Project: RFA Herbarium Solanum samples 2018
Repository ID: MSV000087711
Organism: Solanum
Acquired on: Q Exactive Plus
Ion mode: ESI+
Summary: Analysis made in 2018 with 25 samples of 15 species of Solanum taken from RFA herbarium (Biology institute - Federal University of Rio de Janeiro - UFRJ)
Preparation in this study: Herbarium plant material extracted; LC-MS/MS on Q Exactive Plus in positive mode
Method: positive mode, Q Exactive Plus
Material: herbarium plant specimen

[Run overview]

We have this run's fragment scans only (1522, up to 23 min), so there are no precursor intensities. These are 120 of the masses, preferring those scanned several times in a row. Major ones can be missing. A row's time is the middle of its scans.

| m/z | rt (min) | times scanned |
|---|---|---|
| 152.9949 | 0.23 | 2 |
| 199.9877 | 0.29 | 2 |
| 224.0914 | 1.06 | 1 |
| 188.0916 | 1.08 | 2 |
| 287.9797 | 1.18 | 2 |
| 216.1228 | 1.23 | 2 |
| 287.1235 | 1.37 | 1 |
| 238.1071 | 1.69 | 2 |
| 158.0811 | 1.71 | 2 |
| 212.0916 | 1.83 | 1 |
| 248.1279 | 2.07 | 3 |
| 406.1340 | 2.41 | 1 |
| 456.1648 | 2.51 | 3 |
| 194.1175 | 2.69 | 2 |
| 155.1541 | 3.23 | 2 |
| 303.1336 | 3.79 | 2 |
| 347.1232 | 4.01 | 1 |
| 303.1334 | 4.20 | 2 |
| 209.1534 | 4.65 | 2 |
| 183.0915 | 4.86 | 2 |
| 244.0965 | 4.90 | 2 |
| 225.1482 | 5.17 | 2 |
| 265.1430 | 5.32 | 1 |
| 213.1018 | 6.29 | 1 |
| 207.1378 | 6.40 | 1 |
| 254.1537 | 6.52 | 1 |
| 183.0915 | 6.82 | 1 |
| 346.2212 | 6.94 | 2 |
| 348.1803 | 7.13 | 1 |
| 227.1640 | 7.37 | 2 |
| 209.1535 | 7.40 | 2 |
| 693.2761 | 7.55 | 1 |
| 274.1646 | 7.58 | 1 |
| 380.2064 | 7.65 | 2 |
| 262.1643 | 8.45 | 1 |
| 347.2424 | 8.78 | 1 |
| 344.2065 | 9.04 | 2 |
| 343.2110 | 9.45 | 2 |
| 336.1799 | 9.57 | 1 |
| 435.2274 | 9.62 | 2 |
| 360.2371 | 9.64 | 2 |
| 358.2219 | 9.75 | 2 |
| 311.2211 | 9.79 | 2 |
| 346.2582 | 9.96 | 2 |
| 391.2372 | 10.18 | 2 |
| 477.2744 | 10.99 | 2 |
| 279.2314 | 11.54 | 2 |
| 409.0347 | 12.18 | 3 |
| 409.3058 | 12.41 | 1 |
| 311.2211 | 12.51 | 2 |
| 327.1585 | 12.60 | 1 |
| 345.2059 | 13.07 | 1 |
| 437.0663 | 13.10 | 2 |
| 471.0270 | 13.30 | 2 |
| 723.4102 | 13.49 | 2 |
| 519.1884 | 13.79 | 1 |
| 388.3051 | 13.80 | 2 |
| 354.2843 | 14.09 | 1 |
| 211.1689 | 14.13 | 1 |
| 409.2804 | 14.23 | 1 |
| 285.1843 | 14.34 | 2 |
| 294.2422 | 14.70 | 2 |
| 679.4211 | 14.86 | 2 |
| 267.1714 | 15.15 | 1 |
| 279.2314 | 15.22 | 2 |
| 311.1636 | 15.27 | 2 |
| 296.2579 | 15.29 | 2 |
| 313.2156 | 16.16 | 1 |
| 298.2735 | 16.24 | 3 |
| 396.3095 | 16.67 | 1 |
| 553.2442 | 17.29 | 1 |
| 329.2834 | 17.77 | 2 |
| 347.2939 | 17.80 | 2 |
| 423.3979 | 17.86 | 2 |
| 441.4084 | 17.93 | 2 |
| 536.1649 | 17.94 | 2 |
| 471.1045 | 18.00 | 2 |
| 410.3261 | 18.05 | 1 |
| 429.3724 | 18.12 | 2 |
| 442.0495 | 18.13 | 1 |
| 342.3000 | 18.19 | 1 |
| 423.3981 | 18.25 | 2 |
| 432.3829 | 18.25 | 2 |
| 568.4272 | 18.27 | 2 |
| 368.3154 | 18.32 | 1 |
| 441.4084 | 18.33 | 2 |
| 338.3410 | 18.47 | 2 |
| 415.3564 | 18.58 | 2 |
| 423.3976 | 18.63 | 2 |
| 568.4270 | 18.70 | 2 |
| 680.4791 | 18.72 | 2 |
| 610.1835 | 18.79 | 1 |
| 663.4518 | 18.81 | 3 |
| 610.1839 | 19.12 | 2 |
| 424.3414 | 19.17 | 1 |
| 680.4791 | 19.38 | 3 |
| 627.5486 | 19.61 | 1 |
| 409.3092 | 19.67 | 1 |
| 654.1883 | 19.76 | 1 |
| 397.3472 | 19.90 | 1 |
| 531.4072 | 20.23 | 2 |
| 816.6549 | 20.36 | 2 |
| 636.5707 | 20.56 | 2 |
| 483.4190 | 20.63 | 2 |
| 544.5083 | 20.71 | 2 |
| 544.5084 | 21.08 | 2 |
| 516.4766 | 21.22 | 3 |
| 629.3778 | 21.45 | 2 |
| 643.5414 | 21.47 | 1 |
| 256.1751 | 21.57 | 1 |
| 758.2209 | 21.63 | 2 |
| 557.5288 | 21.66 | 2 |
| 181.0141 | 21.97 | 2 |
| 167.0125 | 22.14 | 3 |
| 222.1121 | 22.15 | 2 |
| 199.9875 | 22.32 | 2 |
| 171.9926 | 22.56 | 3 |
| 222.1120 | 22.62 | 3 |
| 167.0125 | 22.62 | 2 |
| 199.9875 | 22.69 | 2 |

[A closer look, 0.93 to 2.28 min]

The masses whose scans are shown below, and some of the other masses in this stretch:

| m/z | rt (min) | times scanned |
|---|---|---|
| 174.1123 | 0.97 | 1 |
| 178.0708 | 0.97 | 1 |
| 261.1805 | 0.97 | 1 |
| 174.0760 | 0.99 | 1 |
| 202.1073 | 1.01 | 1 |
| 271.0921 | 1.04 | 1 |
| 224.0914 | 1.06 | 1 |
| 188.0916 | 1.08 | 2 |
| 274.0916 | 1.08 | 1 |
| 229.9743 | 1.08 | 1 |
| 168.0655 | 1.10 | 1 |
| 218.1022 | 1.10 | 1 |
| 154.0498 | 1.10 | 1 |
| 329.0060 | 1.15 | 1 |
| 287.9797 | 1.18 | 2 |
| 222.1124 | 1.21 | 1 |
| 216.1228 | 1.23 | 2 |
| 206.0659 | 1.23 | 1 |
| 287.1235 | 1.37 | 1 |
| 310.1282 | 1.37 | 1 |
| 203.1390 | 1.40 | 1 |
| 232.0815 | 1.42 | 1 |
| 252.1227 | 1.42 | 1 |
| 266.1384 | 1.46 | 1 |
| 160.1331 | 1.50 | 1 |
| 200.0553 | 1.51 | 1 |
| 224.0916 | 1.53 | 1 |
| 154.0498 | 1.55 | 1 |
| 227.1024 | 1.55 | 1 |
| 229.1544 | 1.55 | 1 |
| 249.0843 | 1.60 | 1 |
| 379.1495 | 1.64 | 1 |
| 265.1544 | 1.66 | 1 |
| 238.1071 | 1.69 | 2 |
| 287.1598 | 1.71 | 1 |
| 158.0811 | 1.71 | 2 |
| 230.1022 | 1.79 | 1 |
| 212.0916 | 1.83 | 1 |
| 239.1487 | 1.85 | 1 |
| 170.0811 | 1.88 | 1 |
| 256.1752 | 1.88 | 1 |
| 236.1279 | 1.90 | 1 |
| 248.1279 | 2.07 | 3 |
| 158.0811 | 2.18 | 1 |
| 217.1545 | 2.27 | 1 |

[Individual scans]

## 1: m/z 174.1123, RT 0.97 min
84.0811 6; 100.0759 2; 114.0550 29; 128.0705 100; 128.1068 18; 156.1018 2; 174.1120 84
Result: Ion C8H16NO3+, likely [M+H]+ of C8H15NO3; structure open.
Ranked candidates for C8H15NO3 [M+H]+: 35% 1-(3-hydroxypropyl)pyrrolidine-2-carboxylic acid, O=C(O)C1CCCN1CCCO; 4% 1-(1-hydroxypropan-2-yl)pyrrolidine-2-carboxylic acid, CC(CO)N1CCCC1C(=O)O; 61% something else
Annotated peaks: 84.0811: C5H10N+ (loss of C3H6O3); 114.0550: C5H8NO2+ (loss of C3H8O); 128.0705: C6H10NO2+ (loss of C2H6O); 128.1068: C7H14NO+ (loss of CH2O2); 174.1120: C8H16NO3+ precursor

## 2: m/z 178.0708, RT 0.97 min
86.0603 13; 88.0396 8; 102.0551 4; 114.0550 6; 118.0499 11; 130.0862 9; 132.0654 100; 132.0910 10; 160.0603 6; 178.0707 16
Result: Ion C6H12NO5+, likely [M+H]+ of C6H11NO5; structure open.
Ranked candidates for C6H11NO5 [M+H]+: 35% 2-(carboxymethylamino)-3-hydroxybutanoic acid, CC(O)C(NCC(=O)O)C(=O)O; 6% CNC(CC(O)C(=O)O)C(=O)O (in silico); 59% something else
Annotated peaks: 86.0603: C4H8NO+ (loss of C2H4O4); 88.0396: C3H6NO2+ (loss of C3H6O3); 114.0550: C5H8NO2+ (loss of CH2O2 + H2O); 118.0499: C4H8NO3+ (loss of C2H4O2); 132.0654: C5H10NO3+ (loss of CH2O2); 160.0603: C6H10NO4+ (loss of H2O); 178.0707: C6H12NO5+ precursor

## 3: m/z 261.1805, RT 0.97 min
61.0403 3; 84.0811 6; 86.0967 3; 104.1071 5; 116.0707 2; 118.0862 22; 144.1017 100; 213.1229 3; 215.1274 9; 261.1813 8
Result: Tentative composition C12H25N2O4+.
Annotated peaks: 84.0811: C5H10N+ (loss of C7H15NO4); 104.1071: C5H14NO+ (loss of C7H11NO3); 118.0862: C5H12NO2+ (loss of C7H13NO2); 144.1017: C7H14NO2+ (loss of C5H11NO2); 215.1274: C11H19O4+ (loss of CH6N2); 261.1813: C12H25N2O4+ precursor

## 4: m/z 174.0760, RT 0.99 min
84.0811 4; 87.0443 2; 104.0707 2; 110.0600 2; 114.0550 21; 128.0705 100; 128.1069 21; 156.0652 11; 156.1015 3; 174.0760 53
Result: Ion formula C7H12NO4+; adduct and structure open.
Annotated peaks: 114.0550: C5H8NO2+ (loss of C2H4O2); 128.0705: C6H10NO2+ (loss of CH2O2); 156.0652: C7H10NO3+ (loss of H2O); 174.0760: C7H12NO4+ precursor

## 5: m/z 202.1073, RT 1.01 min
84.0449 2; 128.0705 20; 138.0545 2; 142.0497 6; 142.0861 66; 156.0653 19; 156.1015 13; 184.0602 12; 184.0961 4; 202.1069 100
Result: Ion C9H16NO4+, likely [M+H]+ of C9H15NO4; structure open. Likely class: Carboxylic acids and derivatives.
Annotated peaks: 128.0705: C6H10NO2+ (loss of C3H6O2); 142.0497: C6H8NO3+ (loss of C3H8O); 142.0861: C7H12NO2+ (loss of C2H4O2); 156.0653: C7H10NO3+ (loss of C2H6O); 156.1015: C8H14NO2+ (loss of CH2O2); 184.0961: C9H14NO3+ (loss of H2O); 202.1069: C9H16NO4+ precursor

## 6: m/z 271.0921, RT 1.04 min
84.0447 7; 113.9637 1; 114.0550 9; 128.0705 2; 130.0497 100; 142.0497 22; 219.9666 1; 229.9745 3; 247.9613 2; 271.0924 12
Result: Tentatively O=C(O)C1CCC(=O)N1CN1C(=O)CCC1C(=O)O (C11H14N2O6, [M+H]+).
Ranked candidates for C11H14N2O6 [M+H]+: 58% O=C(O)C1CCC(=O)N1CN1C(=O)CCC1C(=O)O; 9% O=C1CCC(C(=O)OCOC(=O)C2CCC(=O)N2)N1; 33% something else
Annotated peaks: 84.0447: C4H6NO+ (loss of C7H9NO5); 114.0550: C5H8NO2+ (loss of C6H7NO4); 130.0497: C5H8NO3+ (loss of C6H7NO3); 142.0497: C6H8NO3+ (loss of C5H7NO3); 271.0924: C11H15N2O6+ precursor

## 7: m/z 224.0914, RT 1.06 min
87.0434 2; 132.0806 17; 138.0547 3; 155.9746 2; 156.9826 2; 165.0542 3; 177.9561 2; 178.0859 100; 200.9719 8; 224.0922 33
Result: Ion C11H14NO4+, likely [M+H]+ of C11H13NO4; structure open.
Ranked candidates for C11H13NO4 [M+H]+: 25% 2-(carboxymethylamino)-3-phenylpropanoic acid, O=C(O)CNC(Cc1ccccc1)C(=O)O; 75% something else
Annotated peaks: 132.0806: C9H10N+ (loss of C2H4O4); 178.0859: C10H12NO2+ (loss of CH2O2); 224.0922: C11H14NO4+ precursor

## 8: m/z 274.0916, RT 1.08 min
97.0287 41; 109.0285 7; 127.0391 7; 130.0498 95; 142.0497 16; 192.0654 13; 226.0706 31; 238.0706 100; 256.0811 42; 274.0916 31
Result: Ion formula C11H16NO7+; adduct and structure open. Likely class: Carboxylic acids and derivatives.
Ranked candidates for C11H17NO8 [M+H-H2O]+: 12% N-Fructosyl pyroglutamate, O=C(O)C1CCC(=O)N1CC1(O)OC(CO)C(O)C1O; 7% O=C(O)C1CCC(=O)N1CC1(O)OCC(O)C(O)C1O; 4% O=C(CN1C(=O)CCC1C(=O)O)C(O)C(O)C(O)CO; 77% something else
Annotated peaks: 97.0287: C5H5O2+ (loss of C6H11NO5); 109.0285: C6H5O2+ (loss of C5H11NO5); 127.0391: C6H7O3+ (loss of C5H9NO4); 130.0498: C5H8NO3+ (loss of C6H8O4); 142.0497: C6H8NO3+ (loss of C5H8O4); 192.0654: C10H10NO3+; 226.0706: C10H12NO5+ (loss of CH4O2); 238.0706: C11H12NO5+ (loss of 2 H2O); 256.0811: C11H14NO6+ (loss of H2O); 274.0916: C11H16NO7+ precursor

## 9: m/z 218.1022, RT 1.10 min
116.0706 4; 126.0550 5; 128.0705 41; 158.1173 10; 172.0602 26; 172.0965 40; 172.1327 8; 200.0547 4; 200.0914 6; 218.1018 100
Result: Ion C9H16NO5+, likely [M+H]+ of C9H15NO5; structure open. Likely class: Carboxylic acids and derivatives.
Ranked candidates for C9H15NO5 [M+H]+: 16% CCC(C(=O)O)N1CC(O)CC1C(=O)O; 4% CC(O)C(C(=O)O)N1CCCC1C(=O)O (in silico); 80% something else
Annotated peaks: 116.0706: C5H10NO2+ (loss of C4H6O3); 126.0550: C6H8NO2+ (loss of C3H8O3); 128.0705: C6H10NO2+ (loss of C3H6O3); 172.0602: C7H10NO4+ (loss of C2H6O); 172.0965: C8H14NO3+ (loss of CH2O2); 200.0914: C9H14NO4+ (loss of H2O); 218.1018: C9H16NO5+ precursor

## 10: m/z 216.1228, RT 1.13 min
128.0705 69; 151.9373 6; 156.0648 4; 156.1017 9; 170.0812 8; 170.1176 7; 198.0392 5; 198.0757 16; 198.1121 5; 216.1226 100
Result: Ion C10H18NO4+, likely [M+H]+ of C10H17NO4; structure open.
Ranked candidates for C10H17NO4 [M+H]+: 17% CC(C)C(C(=O)O)N1CCCC1C(=O)O; 4% 2-(cyclopentylamino)pentanedioic acid, O=C(O)CCC(NC1CCCC1)C(=O)O; 79% something else
Annotated peaks: 128.0705: C6H10NO2+ (loss of C4H8O2); 156.0648: C7H10NO3+ (loss of C3H8O); 156.1017: C8H14NO2+ (loss of C2H4O2); 170.0812: C8H12NO3+ (loss of C2H6O); 170.1176: C9H16NO2+ (loss of CH2O2); 198.1121: C10H16NO3+ (loss of H2O); 216.1226: C10H18NO4+ precursor

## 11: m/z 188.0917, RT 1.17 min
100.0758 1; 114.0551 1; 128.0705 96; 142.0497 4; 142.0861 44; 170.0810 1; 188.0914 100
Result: Ion C8H14NO4+, likely [M+H]+ of C8H13NO4; structure open.
Ranked candidates for C8H13NO4 [M+H]+: 50% 1-(2-carboxyethyl)pyrrolidine-2-carboxylic acid, O=C(O)CCN1CCCC1C(=O)O; 50% something else
Annotated peaks: 128.0705: C6H10NO2+ (loss of C2H4O2); 142.0497: C6H8NO3+ (loss of C2H6O); 142.0861: C7H12NO2+ (loss of CH2O2); 188.0914: C8H14NO4+ precursor

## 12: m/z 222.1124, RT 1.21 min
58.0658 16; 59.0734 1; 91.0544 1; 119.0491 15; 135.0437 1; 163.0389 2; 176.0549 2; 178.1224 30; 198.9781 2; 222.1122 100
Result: Ion formula C12H16NO3+; adduct and structure open.
Ranked candidates for C12H16NO3 [M]+: 9% C[N+](C)(C)CC(=O)c1ccc(C(=O)O)cc1 (in silico); 7% C[N+](C)(C)C(C(=O)O)C(=O)c1ccccc1 (in silico); 84% something else
Annotated peaks: 58.0658: C3H8N+ (loss of C9H8O3); 91.0544: C7H7+ (loss of C5H9NO3); 119.0491: C8H7O+ (loss of C4H9NO2); 135.0437: C8H7O2+ (loss of C4H9NO); 163.0389: C9H7O3+ (loss of C3H9N); 178.1224: C11H16NO+ (loss of CO2); 222.1122: C12H16NO3+ precursor

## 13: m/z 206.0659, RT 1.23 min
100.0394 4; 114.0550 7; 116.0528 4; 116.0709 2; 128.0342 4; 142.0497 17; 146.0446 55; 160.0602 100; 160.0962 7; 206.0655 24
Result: Ion C7H12NO6+, likely [M+H]+ of C7H11NO6; structure open.
Annotated peaks: 100.0394: C4H6NO2+ (loss of C3H6O4); 114.0550: C5H8NO2+ (loss of C2H4O4); 128.0342: C5H6NO3+ (loss of C2H6O3); 142.0497: C6H8NO3+ (loss of CH2O2 + H2O); 146.0446: C5H8NO4+ (loss of C2H4O2); 160.0602: C6H10NO4+ (loss of CH2O2); 206.0655: C7H12NO6+ precursor

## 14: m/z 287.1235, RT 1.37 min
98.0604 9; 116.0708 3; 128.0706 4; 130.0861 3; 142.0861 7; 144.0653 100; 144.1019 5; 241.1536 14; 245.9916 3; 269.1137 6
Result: Ion formula C12H19N2O6+; adduct and structure open.
Annotated peaks: 98.0604: C5H8NO+ (loss of C7H11NO5); 142.0861: C7H12NO2+ (loss of C5H7NO4); 144.0653: C6H10NO3+ (loss of C6H9NO3); 144.1019: C7H14NO2+ (loss of C5H5NO4); 269.1137: C12H17N2O5+ (loss of H2O)

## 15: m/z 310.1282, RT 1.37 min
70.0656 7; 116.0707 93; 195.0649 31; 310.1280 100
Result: Ion C15H20NO6+, likely [M+H]+ of C15H19NO6; structure open.
Annotated peaks: 70.0656: C4H8N+; 116.0707: C5H10NO2+ (loss of C10H10O4); 195.0649: C10H11O4+ (loss of C5H9NO2); 310.1280: C15H20NO6+ precursor

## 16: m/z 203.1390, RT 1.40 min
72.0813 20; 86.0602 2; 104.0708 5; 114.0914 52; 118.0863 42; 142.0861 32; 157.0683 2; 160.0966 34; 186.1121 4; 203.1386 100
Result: Ion C9H19N2O3+, likely [M+H]+ of C9H18N2O3; structure open.
Ranked candidates for C9H18N2O3 [M+H]+: 24% 2-(3-aminobutanoylamino)-3-methylbutanoic acid, CC(N)CC(=O)NC(C(=O)O)C(C)C; 8% 3-methyl-2-[3-(methylamino)propanoylamino]butanoic acid, CNCCC(=O)NC(C(=O)O)C(C)C; 68% something else
Annotated peaks: 72.0813: C4H10N+ (loss of C5H9NO3); 86.0602: C4H8NO+ (loss of C5H11NO2); 104.0708: C4H10NO2+ (loss of C5H9NO); 114.0914: C6H12NO+ (loss of C3H7NO2); 118.0863: C5H12NO2+ (loss of C4H7NO); 142.0861: C7H12NO2+ (loss of C2H7NO); 160.0966: C7H14NO3+ (loss of C2H5N); 186.1121: C9H16NO3+ (loss of NH3); 203.1386: C9H19N2O3+ precursor

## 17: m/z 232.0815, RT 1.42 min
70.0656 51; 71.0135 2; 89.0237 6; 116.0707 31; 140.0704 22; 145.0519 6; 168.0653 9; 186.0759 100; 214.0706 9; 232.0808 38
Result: Ion C9H14NO6+, likely [M+H]+ of C9H13NO6; structure open. Likely class: Carboxylic acids and derivatives.
Ranked candidates for C9H13NO6 [M+H]+: 21% O=C(O)C(O)CC(=O)N1CCCC1C(=O)O; 5% O=C(O)CC(O)C(=O)N1CCCC1C(=O)O (in silico); 74% something else
Annotated peaks: 70.0656: C4H8N+ (loss of C5H6O6); 89.0237: C3H5O3+ (loss of C6H9NO3); 116.0707: C5H10NO2+ (loss of C4H4O4); 140.0704: C7H10NO2+ (loss of C2H4O4); 168.0653: C8H10NO3+ (loss of CH2O2 + H2O); 186.0759: C8H12NO4+ (loss of CH2O2); 214.0706: C9H12NO5+ (loss of H2O); 232.0808: C9H14NO6+ precursor

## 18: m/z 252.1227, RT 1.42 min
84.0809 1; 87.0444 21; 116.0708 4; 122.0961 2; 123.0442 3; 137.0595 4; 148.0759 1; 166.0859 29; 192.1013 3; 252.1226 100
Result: Ion C13H18NO4+, likely [M+H]+ of C13H17NO4; structure open.
Ranked candidates for C13H17NO4 [M+H]+: 22% CN(C)c1ccc(C(=O)OCCCC(=O)O)cc1 (in silico); 78% something else
Annotated peaks: 87.0444: C4H7O2+ (loss of C9H11NO2); 116.0708: C5H10NO2+ (loss of C8H8O2); 122.0961: C8H12N+ (loss of C5H6O4); 123.0442: C7H7O2+ (loss of C6H11NO2); 137.0595: C8H9O2+ (loss of C5H9NO2); 166.0859: C9H12NO2+ (loss of C4H6O2); 192.1013: C11H14NO2+ (loss of C2H4O2); 252.1226: C13H18NO4+ precursor

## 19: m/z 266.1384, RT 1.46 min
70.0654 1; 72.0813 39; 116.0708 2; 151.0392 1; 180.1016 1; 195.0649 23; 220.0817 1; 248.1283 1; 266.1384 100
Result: Ion formula C14H20NO4+; adduct and structure open.
Annotated peaks: 72.0813: C4H10N+ (loss of C10H10O4); 116.0708: C5H10NO2+ (loss of C9H10O2); 195.0649: C10H11O4+ (loss of C4H9N); 266.1384: C14H20NO4+ precursor

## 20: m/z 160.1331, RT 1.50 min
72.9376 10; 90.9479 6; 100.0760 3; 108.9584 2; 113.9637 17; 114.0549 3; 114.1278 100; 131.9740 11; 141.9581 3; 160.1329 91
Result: Ion formula C8H18NO2+; adduct and structure open. Likely class: Carboxylic acids and derivatives.
Annotated peaks: 114.1278: C7H16N+ (loss of CH2O2); 160.1329: C8H18NO2+ precursor

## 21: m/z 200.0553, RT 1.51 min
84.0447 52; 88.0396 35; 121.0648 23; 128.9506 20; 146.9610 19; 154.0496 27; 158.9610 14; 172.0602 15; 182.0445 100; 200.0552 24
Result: Ion formula C8H10NO5+; adduct and structure open.
Annotated peaks: 84.0447: C4H6NO+ (loss of C4H4O4); 88.0396: C3H6NO2+ (loss of C5H4O3); 154.0496: C7H8NO3+ (loss of CH2O2); 172.0602: C7H10NO4+ (loss of CO); 182.0445: C8H8NO4+ (loss of H2O); 200.0552: C8H10NO5+ precursor

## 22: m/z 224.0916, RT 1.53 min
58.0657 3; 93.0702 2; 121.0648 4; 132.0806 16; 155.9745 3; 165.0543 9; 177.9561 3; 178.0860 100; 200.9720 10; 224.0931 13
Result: Ion C11H14NO4+, likely [M+H]+ of C11H13NO4; structure open.
Ranked candidates for C11H13NO4 [M+H]+: 34% 2-(carboxymethylamino)-3-phenylpropanoic acid, O=C(O)CNC(Cc1ccccc1)C(=O)O; 66% something else
Annotated peaks: 132.0806: C9H10N+ (loss of C2H4O4); 165.0543: C9H9O3+ (loss of C2H5NO); 178.0860: C10H12NO2+ (loss of CH2O2); 224.0931: C11H14NO4+ precursor

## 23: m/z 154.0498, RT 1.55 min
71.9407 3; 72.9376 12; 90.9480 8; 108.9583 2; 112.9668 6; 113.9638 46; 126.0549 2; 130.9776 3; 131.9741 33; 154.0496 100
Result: Tentative composition C7H8NO3+. Possibly formed in the source.

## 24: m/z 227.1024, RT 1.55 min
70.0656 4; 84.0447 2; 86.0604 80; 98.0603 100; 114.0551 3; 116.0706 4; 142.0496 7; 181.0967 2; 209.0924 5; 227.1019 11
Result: Ion formula C10H15N2O4+; adduct and structure open. Likely class: Carboxylic acids and derivatives.
Annotated peaks: 70.0656: C4H8N+ (loss of C6H7NO4); 86.0604: C4H8NO+ (loss of C6H7NO3); 98.0603: C5H8NO+ (loss of C5H7NO3); 142.0496: C6H8NO3+ (loss of C4H7NO); 209.0924: C10H13N2O3+ (loss of H2O); 227.1019: C10H15N2O4+ precursor

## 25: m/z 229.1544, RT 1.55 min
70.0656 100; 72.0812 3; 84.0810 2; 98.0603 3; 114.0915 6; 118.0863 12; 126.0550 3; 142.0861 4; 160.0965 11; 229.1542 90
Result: Ion C11H21N2O3+, likely [M+H]+ of C11H20N2O3; structure open. Likely class: Carboxylic acids and derivatives.
Ranked candidates for C11H20N2O3 [M+H]+: 38% 3-methyl-2-[(2-pyrrolidin-2-ylacetyl)amino]butanoic acid, CC(C)C(NC(=O)CC1CCCN1)C(=O)O; 62% something else
Annotated peaks: 70.0656: C4H8N+ (loss of C7H13NO3); 114.0915: C6H12NO+ (loss of C5H9NO2); 118.0863: C5H12NO2+ (loss of C6H9NO); 160.0965: C7H14NO3+ (loss of C4H7N); 229.1542: C11H21N2O3+ precursor

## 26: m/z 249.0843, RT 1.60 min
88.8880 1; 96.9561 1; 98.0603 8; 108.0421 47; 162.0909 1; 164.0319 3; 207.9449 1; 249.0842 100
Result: Ion C10H14N2NaO4+, likely [M+Na]+ of C10H14N2O4; structure open.
Annotated peaks: 98.0603: C5H8NO+ (loss of C5H6NNaO3); 108.0421: C4H7NNaO+ (loss of C6H7NO3); 164.0319: C6H7NNaO3+ (loss of C4H7NO); 249.0842: C10H14N2NaO4+ precursor

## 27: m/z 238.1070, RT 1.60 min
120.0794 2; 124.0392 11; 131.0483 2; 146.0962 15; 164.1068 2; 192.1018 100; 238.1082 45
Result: Ion C12H16NO4+, likely [M+H]+ of C12H15NO4; structure open.
Annotated peaks: 124.0392: C6H6NO2+ (loss of C6H10O2); 146.0962: C10H12N+ (loss of C2H4O4); 192.1018: C11H14NO2+ (loss of CH2O2); 238.1082: C12H16NO4+ precursor

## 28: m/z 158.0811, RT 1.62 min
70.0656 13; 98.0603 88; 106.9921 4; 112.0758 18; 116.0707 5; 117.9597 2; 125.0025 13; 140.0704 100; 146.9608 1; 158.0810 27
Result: Ion C7H12NO3+, likely [M+H]+ of C7H11NO3; structure open.
Annotated peaks: 70.0656: C4H8N+ (loss of C3H4O3); 98.0603: C5H8NO+ (loss of C2H4O2); 112.0758: C6H10NO+ (loss of CH2O2); 116.0707: C5H10NO2+ (loss of C2H2O); 140.0704: C7H10NO2+ (loss of H2O); 158.0810: C7H12NO3+ precursor

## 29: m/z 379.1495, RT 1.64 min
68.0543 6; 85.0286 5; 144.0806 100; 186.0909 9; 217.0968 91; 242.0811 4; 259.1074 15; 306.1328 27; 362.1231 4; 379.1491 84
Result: Ion C18H23N2O7+, likely [M+H]+ of C18H22N2O7; structure open.
Ranked candidates for C18H22N2O7 [M+H]+: 20% O=C(O)C1Cc2c(n(C3OC(CO)C(O)C(O)C3O)c3ccccc23)CN1 (in silico); 80% something else
Annotated peaks: 85.0286: C4H5O2+; 144.0806: C10H10N+; 186.0909: C12H12NO+ (loss of C6H11NO6); 217.0968: C12H13N2O2+ (loss of C6H10O5); 242.0811: C14H12NO3+ (loss of C4H11NO4); 259.1074: C14H15N2O3+ (loss of C4H8O4); 306.1328: C16H20NO5+ (loss of C2H3NO2); 379.1491: C18H23N2O7+ precursor

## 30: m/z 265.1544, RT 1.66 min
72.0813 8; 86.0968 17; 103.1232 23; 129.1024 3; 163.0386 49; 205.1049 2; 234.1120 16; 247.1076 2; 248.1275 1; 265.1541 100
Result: Ion formula C14H21N2O3+; adduct and structure open. Likely class: Cinnamic acids and derivatives.
Annotated peaks: 72.0813: C4H10N+ (loss of C10H11NO3); 86.0968: C5H12N+ (loss of C9H9NO3); 103.1232: C5H15N2+ (loss of C9H6O3); 129.1024: C6H13N2O+ (loss of C8H8O2); 163.0386: C9H7O3+ (loss of C5H14N2); 234.1120: C13H16NO3+ (loss of CH5N); 265.1541: C14H21N2O3+ precursor

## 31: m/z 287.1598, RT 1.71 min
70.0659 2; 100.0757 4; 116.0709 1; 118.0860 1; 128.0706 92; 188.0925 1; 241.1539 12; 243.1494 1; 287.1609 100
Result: Ion C13H23N2O5+, likely [M+H]+ of C13H22N2O5; structure open.
Annotated peaks: 100.0757: C5H10NO+ (loss of C8H13NO4); 128.0706: C6H10NO2+ (loss of C7H13NO3); 241.1539: C12H21N2O3+ (loss of CH2O2); 287.1609: C13H23N2O5+ precursor

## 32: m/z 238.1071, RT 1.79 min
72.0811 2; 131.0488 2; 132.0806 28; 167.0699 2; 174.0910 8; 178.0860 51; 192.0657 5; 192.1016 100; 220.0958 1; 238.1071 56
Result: Ion C12H16NO4+, likely [M+H]+ of C12H15NO4; structure open. Likely class: Carboxylic acids and derivatives.
Ranked candidates for C12H15NO4 [M+H]+: 22% 2-(2-carboxyethylamino)-3-phenylpropanoic acid, O=C(O)CCNC(Cc1ccccc1)C(=O)O (in silico); 78% something else
Annotated peaks: 132.0806: C9H10N+ (loss of C3H6O4); 174.0910: C11H12NO+ (loss of CH2O2 + H2O); 178.0860: C10H12NO2+ (loss of C2H4O2); 192.0657: C10H10NO3+ (loss of C2H6O); 192.1016: C11H14NO2+ (loss of CH2O2); 238.1071: C12H16NO4+ precursor

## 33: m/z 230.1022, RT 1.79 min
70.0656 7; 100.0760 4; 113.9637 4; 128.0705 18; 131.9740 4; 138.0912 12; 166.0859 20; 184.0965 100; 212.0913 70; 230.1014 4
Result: Ion C10H16NO5+, likely [M+H]+ of C10H15NO5; structure open.
Ranked candidates for C10H15NO5 [M+H]+: 44% 2-(2-oxopiperidin-1-yl)pentanedioic acid, O=C(O)CCC(C(=O)O)N1CCCCC1=O; 8% CC(C)C(C(=O)O)N1C(=O)CCC1C(=O)O (in silico); 48% something else
Annotated peaks: 70.0656: C4H8N+ (loss of C6H8O5); 128.0705: C6H10NO2+ (loss of C4H6O3); 138.0912: C8H12NO+ (loss of C2H4O4); 166.0859: C9H12NO2+ (loss of CH2O2 + H2O); 184.0965: C9H14NO3+ (loss of CH2O2); 212.0913: C10H14NO4+ (loss of H2O); 230.1014: C10H16NO5+ precursor

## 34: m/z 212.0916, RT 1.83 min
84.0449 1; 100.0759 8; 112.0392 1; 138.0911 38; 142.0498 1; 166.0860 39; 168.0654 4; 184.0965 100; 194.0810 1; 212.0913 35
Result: Comes out with scan 33, and together they fit one molecule, C10H15NO5, as [M+H]+ there and [M+H-H2O]+ here. That would make the ion C10H14NO4+.
Annotated peaks: 100.0759: C5H10NO+ (loss of C5H4O3); 138.0911: C8H12NO+ (loss of C2H2O3); 166.0860: C9H12NO2+ (loss of CH2O2); 184.0965: C9H14NO3+ (loss of CO); 212.0913: C10H14NO4+ precursor

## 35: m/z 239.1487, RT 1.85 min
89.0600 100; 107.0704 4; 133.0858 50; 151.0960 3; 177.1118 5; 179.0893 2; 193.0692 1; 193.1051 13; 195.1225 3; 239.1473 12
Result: Ion formula C10H23O6+; adduct and structure open.
Annotated peaks: 89.0600: C4H9O2+ (loss of C6H14O4); 133.0858: C6H13O3+ (loss of C4H10O3); 177.1118: C8H17O4+ (loss of C2H6O2); 239.1473: C10H23O6+ precursor

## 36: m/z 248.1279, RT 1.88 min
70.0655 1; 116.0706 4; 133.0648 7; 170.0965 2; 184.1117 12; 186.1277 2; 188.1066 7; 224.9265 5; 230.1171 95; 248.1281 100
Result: Ion C14H18NO3+, likely [M+H]+ of C14H17NO3; structure open.
Annotated peaks: 133.0648: C9H9O+ (loss of C5H9NO2); 184.1117: C13H14N+ (loss of CH2O2 + H2O); 188.1066: C12H14NO+ (loss of C2H4O2); 230.1171: C14H16NO2+ (loss of H2O); 248.1281: C14H18NO3+ precursor

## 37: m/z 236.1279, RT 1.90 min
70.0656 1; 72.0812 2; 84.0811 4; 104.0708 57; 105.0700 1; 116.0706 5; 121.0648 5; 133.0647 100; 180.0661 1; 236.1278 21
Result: Ion C13H18NO3+, likely [M+H]+ of C13H17NO3; structure open.
Ranked candidates for C13H17NO3 [M+H]+: 7% O=C(O)CCCNCC=Cc1ccc(O)cc1 (in silico); 5% ethyl 2-[(2-hydroxy-2,3-dihydro-1H-inden-1-yl)amino]acetate, CCOC(=O)CNC1c2ccccc2CC1O; 88% something else
Annotated peaks: 104.0708: C4H10NO2+ (loss of C9H8O); 116.0706: C5H10NO2+ (loss of C8H8O); 121.0648: C8H9O+ (loss of C5H9NO2); 133.0647: C9H9O+ (loss of C4H9NO2); 236.1278: C13H18NO3+ precursor

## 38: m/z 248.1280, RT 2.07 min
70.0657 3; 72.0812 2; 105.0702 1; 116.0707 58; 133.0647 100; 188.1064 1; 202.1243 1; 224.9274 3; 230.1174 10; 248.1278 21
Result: Ion C14H18NO3+, likely [M+H]+ of C14H17NO3; structure open.
Annotated peaks: 116.0707: C5H10NO2+ (loss of C9H8O); 133.0647: C9H9O+ (loss of C5H9NO2); 230.1174: C14H16NO2+ (loss of H2O); 248.1278: C14H18NO3+ precursor

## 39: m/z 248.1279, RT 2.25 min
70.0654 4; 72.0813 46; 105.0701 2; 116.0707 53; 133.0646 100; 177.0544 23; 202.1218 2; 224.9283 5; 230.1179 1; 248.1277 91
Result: Ion C14H18NO3+, likely [M+H]+ of C14H17NO3; structure open.
Annotated peaks: 70.0654: C4H8N+ (loss of C10H10O3); 72.0813: C4H10N+ (loss of C10H8O3); 116.0707: C5H10NO2+ (loss of C9H8O); 133.0646: C9H9O+ (loss of C5H9NO2); 177.0544: C10H9O3+ (loss of C4H9N); 248.1277: C14H18NO3+ precursor

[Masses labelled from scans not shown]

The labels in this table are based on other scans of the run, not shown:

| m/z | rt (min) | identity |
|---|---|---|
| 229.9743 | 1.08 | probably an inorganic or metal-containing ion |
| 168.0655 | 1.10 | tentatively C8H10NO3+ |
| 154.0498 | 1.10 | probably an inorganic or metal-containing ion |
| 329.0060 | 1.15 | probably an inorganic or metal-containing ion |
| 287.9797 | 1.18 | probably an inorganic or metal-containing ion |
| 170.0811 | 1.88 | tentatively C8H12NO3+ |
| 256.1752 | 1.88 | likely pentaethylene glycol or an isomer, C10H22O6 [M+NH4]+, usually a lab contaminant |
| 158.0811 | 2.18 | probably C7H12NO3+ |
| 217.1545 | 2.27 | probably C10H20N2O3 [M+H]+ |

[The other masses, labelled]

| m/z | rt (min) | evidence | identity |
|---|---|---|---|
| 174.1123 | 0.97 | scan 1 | probably C8H15NO3 [M+H]+ |
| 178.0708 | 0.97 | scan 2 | probably C6H11NO5 [M+H]+ |
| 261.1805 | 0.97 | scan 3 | tentatively C12H25N2O4+ |
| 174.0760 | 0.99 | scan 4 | C7H12NO4+ |
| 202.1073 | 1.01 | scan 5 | probably C9H15NO4 [M+H]+ |
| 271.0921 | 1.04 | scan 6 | tentatively O=C(O)C1CCC(=O)N1CN1C(=O)CCC1C(=O)O, C11H14N2O6 [M+H]+ |
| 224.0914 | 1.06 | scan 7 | probably C11H13NO4 [M+H]+ |
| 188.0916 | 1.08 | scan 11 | probably C8H13NO4 [M+H]+ |
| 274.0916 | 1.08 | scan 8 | C11H16NO7+ |
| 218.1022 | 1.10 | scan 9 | probably C9H15NO5 [M+H]+ |
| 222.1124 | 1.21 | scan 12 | C12H16NO3+ |
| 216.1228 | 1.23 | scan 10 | probably C10H17NO4 [M+H]+ |
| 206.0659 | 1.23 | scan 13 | probably C7H11NO6 [M+H]+ |
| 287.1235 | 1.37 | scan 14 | C12H19N2O6+ |
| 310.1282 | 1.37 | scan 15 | probably C15H19NO6 [M+H]+ |
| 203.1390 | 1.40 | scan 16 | probably C9H18N2O3 [M+H]+ |
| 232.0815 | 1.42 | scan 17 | probably C9H13NO6 [M+H]+ |
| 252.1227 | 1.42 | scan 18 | probably C13H17NO4 [M+H]+ |
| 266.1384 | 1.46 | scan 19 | C14H20NO4+ |
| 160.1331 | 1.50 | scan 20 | C8H18NO2+ |
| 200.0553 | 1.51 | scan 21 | C8H10NO5+ |
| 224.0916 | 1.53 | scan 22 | probably C11H13NO4 [M+H]+ |
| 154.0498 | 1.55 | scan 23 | tentatively C7H8NO3+ |
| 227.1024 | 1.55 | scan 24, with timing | probably [M+H]+ of the molecule that gives 249.0843 (C10H14N2O4) |
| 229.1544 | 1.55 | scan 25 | probably C11H20N2O3 [M+H]+ |
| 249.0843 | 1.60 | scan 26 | probably C10H14N2O4 [M+Na]+ |
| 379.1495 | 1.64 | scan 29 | probably C18H22N2O7 [M+H]+ |
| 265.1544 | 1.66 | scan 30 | C14H21N2O3+ |
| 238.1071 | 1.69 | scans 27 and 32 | probably C12H15NO4 [M+H]+ |
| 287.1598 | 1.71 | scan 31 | probably C13H22N2O5 [M+H]+ |
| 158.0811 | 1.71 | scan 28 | probably C7H11NO3 [M+H]+ |
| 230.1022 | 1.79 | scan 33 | probably C10H15NO5 [M+H]+ |
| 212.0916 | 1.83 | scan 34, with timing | probably [M+H-H2O]+ of the molecule that gives 230.1022 (C10H15NO5) |
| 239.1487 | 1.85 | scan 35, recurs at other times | C10H23O6+ (perhaps background, or a peak's tail) |
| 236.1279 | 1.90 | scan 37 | probably C13H17NO3 [M+H]+ |
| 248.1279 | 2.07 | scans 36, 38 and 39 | probably C14H17NO3 [M+H]+ |

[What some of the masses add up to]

- At 1.60 min, 2 masses probably come from one molecule, C10H14N2O4: 249.0843 [M+Na]+ and 227.1024 [M+H]+.
- At 1.79 min, 2 masses probably come from one molecule, C10H15NO5: 230.1022 [M+H]+ and 212.0916 [M+H-H2O]+.